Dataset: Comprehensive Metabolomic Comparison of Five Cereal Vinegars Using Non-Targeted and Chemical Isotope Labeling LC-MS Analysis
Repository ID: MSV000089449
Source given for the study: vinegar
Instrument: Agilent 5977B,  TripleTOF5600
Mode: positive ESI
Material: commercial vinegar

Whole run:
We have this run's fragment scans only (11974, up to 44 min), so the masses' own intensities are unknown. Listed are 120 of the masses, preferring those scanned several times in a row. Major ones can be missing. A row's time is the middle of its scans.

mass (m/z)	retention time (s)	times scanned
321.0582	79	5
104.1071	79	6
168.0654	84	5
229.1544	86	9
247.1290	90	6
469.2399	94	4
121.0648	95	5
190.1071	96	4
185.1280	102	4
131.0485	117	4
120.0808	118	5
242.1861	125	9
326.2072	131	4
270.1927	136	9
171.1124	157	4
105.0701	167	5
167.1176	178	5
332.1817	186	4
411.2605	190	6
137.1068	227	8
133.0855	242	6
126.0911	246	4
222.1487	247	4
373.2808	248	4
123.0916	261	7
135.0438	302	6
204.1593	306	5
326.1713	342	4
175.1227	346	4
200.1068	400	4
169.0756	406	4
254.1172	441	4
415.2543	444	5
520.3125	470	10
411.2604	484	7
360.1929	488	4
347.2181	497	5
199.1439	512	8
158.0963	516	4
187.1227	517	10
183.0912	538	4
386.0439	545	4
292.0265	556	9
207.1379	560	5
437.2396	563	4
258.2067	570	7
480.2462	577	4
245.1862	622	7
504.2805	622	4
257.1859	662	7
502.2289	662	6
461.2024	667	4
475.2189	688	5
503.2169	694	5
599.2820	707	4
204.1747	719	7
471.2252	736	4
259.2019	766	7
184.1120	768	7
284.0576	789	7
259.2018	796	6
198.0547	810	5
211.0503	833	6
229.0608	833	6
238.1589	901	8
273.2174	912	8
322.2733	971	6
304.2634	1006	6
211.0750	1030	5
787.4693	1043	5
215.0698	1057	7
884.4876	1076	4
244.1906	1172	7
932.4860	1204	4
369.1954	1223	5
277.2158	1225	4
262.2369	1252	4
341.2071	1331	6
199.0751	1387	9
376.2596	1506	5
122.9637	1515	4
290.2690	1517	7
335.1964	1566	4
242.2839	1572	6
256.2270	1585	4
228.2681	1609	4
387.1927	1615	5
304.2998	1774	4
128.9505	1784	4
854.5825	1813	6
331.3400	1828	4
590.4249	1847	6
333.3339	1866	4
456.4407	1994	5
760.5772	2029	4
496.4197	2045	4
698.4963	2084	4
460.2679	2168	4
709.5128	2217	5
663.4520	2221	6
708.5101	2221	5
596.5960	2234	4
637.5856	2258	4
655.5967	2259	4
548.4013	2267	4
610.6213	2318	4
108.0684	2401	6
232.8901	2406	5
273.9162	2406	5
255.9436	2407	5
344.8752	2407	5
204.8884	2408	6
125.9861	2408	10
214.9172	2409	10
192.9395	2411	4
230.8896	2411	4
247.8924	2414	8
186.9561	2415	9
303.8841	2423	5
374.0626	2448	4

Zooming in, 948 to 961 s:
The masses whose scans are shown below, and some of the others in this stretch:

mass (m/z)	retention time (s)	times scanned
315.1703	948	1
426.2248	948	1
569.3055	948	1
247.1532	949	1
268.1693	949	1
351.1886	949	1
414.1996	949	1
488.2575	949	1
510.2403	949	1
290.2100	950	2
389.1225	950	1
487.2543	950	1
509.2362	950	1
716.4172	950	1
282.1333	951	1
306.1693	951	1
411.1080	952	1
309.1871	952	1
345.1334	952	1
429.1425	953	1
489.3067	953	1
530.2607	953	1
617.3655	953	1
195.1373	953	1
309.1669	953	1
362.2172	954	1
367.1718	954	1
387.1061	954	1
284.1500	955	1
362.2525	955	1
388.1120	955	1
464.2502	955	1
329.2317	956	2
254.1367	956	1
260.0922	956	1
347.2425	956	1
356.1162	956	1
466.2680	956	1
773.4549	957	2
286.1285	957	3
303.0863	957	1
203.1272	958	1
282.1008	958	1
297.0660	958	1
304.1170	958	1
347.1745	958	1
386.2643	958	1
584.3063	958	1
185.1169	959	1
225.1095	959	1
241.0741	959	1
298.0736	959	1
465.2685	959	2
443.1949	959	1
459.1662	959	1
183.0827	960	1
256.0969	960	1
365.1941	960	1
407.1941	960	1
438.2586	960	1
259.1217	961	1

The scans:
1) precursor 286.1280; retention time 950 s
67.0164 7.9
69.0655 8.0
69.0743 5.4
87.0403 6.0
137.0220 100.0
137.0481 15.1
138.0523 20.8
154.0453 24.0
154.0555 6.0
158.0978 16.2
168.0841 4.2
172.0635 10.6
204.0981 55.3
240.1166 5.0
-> The ion is C13H20NO6+. A better scan would help confirm this.

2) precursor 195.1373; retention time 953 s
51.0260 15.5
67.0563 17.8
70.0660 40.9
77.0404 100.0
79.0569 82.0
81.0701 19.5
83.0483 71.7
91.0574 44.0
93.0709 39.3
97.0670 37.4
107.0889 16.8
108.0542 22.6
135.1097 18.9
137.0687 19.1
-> By mass alone: 93.0709 C7H9+, 81.0701 C6H9+. No confident formula. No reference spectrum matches.

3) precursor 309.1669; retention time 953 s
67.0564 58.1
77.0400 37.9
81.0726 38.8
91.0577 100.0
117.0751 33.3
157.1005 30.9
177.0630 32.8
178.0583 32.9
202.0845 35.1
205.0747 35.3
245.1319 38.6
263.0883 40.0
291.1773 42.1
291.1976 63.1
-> No confident formula. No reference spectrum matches.

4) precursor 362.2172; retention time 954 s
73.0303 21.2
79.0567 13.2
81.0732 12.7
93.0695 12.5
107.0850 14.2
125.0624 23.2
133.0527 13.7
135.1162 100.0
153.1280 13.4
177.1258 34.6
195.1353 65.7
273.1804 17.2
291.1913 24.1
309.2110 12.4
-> By mass alone: 93.0695 C7H9+. No confident formula. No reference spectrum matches.

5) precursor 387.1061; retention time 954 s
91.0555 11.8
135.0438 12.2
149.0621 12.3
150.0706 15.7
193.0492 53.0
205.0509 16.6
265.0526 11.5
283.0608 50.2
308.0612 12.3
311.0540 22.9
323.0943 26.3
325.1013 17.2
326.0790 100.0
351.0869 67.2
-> Ion C20H19O8+, likely [M+H]+ of C20H18O8; structure open. Estimated probability 0.93.
Peaks: 351.0869 C20H15O6+ (loss of 2 H2O); 326.0790 C18H14O6+•; 311.0540 C17H11O6+ (loss of C3H8O2); 283.0608 C16H11O5+; 205.0509 C11H9O4+; 193.0492 C10H9O4+; 135.0438 C8H7O2+

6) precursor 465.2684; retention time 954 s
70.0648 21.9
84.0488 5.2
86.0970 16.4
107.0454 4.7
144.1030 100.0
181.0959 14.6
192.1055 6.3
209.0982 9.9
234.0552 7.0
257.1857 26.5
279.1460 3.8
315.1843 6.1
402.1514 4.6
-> By mass alone: 144.1030 C7H14NO2+, 86.0970 C5H12N+, 70.0648 C4H8N+. No confident formula. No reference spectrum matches.

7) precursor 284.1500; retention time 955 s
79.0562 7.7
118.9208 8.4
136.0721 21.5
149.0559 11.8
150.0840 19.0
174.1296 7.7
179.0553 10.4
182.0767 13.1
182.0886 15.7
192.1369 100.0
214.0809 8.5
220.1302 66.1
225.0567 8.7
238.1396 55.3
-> Best ion formula, uncertain: C14H22NO5+.

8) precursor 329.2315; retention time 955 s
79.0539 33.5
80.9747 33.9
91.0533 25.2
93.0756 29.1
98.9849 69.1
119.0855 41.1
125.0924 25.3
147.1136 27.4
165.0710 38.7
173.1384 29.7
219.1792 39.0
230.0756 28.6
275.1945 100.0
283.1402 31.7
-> By mass alone: 119.0855 C9H11+, 79.0539 C6H7+. No confident formula. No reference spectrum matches.

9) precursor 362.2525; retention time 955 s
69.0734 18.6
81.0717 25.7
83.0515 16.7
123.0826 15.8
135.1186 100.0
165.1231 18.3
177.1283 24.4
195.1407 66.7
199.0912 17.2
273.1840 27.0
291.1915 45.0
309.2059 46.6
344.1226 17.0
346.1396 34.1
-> Best ion formula, uncertain: C18H36NO6+. Some main peaks are unassigned, so the spectrum may be mixed.

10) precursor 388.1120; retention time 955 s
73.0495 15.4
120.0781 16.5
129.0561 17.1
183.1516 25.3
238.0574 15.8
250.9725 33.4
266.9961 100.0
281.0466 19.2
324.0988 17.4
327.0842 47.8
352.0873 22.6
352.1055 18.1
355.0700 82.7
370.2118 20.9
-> Losses from the precursor: CH2O2 + H2O to 324.0988. No confident formula. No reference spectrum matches.

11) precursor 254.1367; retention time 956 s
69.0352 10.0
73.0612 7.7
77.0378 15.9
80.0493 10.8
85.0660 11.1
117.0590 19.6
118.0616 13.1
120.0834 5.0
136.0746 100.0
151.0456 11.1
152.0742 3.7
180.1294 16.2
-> By mass alone: 85.0660 C5H9O+, 80.0493 C5H6N+. No confident formula. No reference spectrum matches.

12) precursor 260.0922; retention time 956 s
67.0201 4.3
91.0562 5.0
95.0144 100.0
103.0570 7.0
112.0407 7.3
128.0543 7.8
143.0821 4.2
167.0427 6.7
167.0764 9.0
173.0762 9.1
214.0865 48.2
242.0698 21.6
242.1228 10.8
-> Ion C14H14NO4+, likely [M+H]+ of C14H13NO4; structure open. Some main peaks are unassigned, so the spectrum may be mixed.

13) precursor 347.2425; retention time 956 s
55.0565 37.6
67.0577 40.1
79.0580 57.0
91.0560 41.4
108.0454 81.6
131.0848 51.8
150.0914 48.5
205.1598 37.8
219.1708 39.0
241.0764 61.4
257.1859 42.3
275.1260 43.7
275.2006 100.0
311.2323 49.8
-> Ion C18H35O6+, likely [M+H]+ of C18H34O6; structure open. Some main peaks are unassigned, so the spectrum may be mixed.

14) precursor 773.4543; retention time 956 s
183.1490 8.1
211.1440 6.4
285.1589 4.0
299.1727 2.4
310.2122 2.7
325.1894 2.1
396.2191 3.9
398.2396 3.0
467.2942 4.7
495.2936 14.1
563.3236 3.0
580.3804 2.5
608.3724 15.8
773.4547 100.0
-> Ion C38H61N8O9+, likely [M+H]+ of C38H60N8O9; structure open. Estimated probability 0.92.
Peaks: 773.4547 C38H61N8O9+ (precursor); 310.2122 C16H28N3O3+; 211.1440 C11H19N2O2+; 183.1490 C10H19N2O+

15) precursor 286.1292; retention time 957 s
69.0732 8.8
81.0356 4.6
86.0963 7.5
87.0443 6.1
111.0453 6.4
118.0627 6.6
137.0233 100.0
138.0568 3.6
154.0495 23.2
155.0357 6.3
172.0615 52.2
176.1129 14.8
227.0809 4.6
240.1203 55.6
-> Ion C13H20NO6+, likely [M+H]+ of C13H19NO6; structure open. Estimated probability 0.92. Class: Carboxylic acids and derivatives.
Peaks: 172.0615 C7H10NO4+; 154.0495 C7H8NO3+; 137.0233 C7H5O3+; 111.0453 C6H7O2+; 87.0443 C4H7O2+; 86.0963 C5H12N+

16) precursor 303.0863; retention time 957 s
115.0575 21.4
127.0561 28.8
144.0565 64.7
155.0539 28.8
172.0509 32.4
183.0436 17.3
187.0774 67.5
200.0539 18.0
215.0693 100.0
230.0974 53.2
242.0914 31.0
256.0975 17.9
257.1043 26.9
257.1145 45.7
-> Ion C16H15O6+, likely [M+H]+ of C16H14O6; structure open.

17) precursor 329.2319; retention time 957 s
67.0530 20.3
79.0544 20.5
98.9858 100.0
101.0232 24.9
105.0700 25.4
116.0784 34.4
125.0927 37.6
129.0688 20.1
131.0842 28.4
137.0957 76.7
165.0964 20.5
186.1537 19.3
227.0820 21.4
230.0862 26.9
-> Best ion formula, uncertain: C18H33O5+. Some main peaks are unassigned, so the spectrum may be mixed.

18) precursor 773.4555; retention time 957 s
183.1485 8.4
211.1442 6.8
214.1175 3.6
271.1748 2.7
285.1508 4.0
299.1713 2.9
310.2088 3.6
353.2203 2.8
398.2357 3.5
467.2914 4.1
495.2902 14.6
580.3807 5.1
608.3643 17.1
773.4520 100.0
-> Ion C38H61N8O9+, likely [M+H]+ of C38H60N8O9; structure open. Estimated probability 0.88.
Peaks: 773.4520 C38H61N8O9+ (precursor); 310.2088 C11H28N5O5+; 211.1442 C11H19N2O2+; 183.1485 C10H19N2O+

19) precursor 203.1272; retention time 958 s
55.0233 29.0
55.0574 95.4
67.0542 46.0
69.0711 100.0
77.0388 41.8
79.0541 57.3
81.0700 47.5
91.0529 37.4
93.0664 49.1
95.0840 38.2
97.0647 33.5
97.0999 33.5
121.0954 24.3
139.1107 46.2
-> Best ion formula, uncertain: C10H19O4+. The call may need more than this one scan.

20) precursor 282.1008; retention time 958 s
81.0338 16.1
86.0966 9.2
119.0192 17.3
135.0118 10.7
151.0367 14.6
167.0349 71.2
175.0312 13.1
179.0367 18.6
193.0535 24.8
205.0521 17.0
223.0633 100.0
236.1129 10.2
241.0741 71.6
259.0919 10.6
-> By mass alone: 86.0966 C5H12N+. Ranked ion formulas (unconfirmed): C10H20NO6S+ 0.13. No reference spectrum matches.

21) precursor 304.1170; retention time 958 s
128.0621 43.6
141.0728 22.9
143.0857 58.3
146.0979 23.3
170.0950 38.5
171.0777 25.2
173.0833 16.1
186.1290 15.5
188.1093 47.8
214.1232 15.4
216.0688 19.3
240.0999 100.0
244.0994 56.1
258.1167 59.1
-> Ion C16H18NO5+, likely [M+H]+ of C16H17NO5; structure open.

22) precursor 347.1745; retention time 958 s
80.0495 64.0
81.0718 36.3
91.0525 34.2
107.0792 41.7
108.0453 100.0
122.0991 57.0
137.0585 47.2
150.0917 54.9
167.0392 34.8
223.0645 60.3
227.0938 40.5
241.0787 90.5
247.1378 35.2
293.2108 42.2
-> By mass alone: 108.0453 C6H6NO+, 80.0495 C5H6N+. No confident formula. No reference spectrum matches.

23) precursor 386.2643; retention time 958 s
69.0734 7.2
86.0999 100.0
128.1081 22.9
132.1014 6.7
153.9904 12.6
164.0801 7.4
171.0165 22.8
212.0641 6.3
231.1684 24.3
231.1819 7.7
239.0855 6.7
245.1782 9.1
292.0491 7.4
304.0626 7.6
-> Best ion formula, uncertain: C19H36N3O5+.

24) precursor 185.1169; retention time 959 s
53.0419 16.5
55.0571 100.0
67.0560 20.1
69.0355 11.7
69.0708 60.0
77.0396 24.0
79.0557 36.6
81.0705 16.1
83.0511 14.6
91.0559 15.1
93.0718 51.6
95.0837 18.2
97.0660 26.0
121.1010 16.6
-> Best ion formula, uncertain: C10H17O3+. The call may need more than this one scan. Some main peaks are unassigned, so the spectrum may be mixed.

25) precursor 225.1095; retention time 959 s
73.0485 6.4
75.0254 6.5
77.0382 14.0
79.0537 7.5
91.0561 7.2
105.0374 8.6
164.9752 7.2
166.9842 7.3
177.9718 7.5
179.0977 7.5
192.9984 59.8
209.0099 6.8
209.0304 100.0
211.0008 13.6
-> No confident formula. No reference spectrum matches.

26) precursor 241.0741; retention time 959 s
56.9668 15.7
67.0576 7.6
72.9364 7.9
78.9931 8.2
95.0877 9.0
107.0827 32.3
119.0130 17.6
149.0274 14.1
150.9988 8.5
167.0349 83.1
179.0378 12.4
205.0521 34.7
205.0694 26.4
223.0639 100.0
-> Likely siloxane background ion. Estimated probability 0.95.

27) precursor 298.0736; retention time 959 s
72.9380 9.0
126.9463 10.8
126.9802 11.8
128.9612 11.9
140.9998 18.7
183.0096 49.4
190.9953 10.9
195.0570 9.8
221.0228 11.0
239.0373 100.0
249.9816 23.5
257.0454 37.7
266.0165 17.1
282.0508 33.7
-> Reads as iron adduct ion (FeC12H20NO4+). Estimated probability 0.78.

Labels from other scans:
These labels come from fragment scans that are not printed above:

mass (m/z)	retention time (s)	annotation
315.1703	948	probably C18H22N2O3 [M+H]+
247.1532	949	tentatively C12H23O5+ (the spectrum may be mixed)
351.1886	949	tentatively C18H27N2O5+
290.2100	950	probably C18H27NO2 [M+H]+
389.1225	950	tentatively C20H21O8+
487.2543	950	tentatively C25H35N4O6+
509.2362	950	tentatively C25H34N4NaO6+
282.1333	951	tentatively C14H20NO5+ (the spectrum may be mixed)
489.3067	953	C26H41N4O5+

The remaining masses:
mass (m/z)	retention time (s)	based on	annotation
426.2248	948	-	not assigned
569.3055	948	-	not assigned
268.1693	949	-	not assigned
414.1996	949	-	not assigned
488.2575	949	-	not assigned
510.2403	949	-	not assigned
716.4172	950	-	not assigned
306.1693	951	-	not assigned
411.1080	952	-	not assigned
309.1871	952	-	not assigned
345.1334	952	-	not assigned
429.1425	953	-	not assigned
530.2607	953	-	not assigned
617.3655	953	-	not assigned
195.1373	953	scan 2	not assigned
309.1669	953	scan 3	not assigned
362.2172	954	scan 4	not assigned
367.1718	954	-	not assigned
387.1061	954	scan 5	probably C20H18O8 [M+H]+
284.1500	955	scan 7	tentatively C14H22NO5+
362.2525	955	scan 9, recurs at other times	tentatively C18H36NO6+ (the spectrum may be mixed) (perhaps background, or a peak's tail)
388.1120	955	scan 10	not assigned
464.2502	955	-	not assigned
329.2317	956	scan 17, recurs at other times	tentatively C18H33O5+ (the spectrum may be mixed) (perhaps background, or a peak's tail)
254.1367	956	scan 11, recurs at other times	not assigned (perhaps background, or a peak's tail)
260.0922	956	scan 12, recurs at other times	probably C14H13NO4 [M+H]+ (the spectrum may be mixed) (perhaps background, or a peak's tail)
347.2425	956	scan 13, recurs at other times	probably C18H34O6 [M+H]+ (the spectrum may be mixed) (perhaps background, or a peak's tail)
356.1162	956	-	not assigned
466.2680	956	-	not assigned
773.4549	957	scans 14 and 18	probably C38H60N8O9 [M+H]+
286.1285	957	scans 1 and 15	probably C13H19NO6 [M+H]+
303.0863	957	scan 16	probably C16H14O6 [M+H]+
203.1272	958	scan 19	tentatively C10H19O4+
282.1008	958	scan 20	not assigned
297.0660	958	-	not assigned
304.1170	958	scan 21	probably C16H17NO5 [M+H]+
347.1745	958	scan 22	not assigned
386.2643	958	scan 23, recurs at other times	tentatively C19H36N3O5+ (perhaps background, or a peak's tail)
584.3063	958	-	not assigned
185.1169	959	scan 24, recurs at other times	tentatively C10H17O3+ (the spectrum may be mixed) (perhaps background, or a peak's tail)
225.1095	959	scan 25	not assigned
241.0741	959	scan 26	probably a siloxane background ion
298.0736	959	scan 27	probably an iron adduct ion
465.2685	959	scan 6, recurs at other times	not assigned (perhaps background, or a peak's tail)
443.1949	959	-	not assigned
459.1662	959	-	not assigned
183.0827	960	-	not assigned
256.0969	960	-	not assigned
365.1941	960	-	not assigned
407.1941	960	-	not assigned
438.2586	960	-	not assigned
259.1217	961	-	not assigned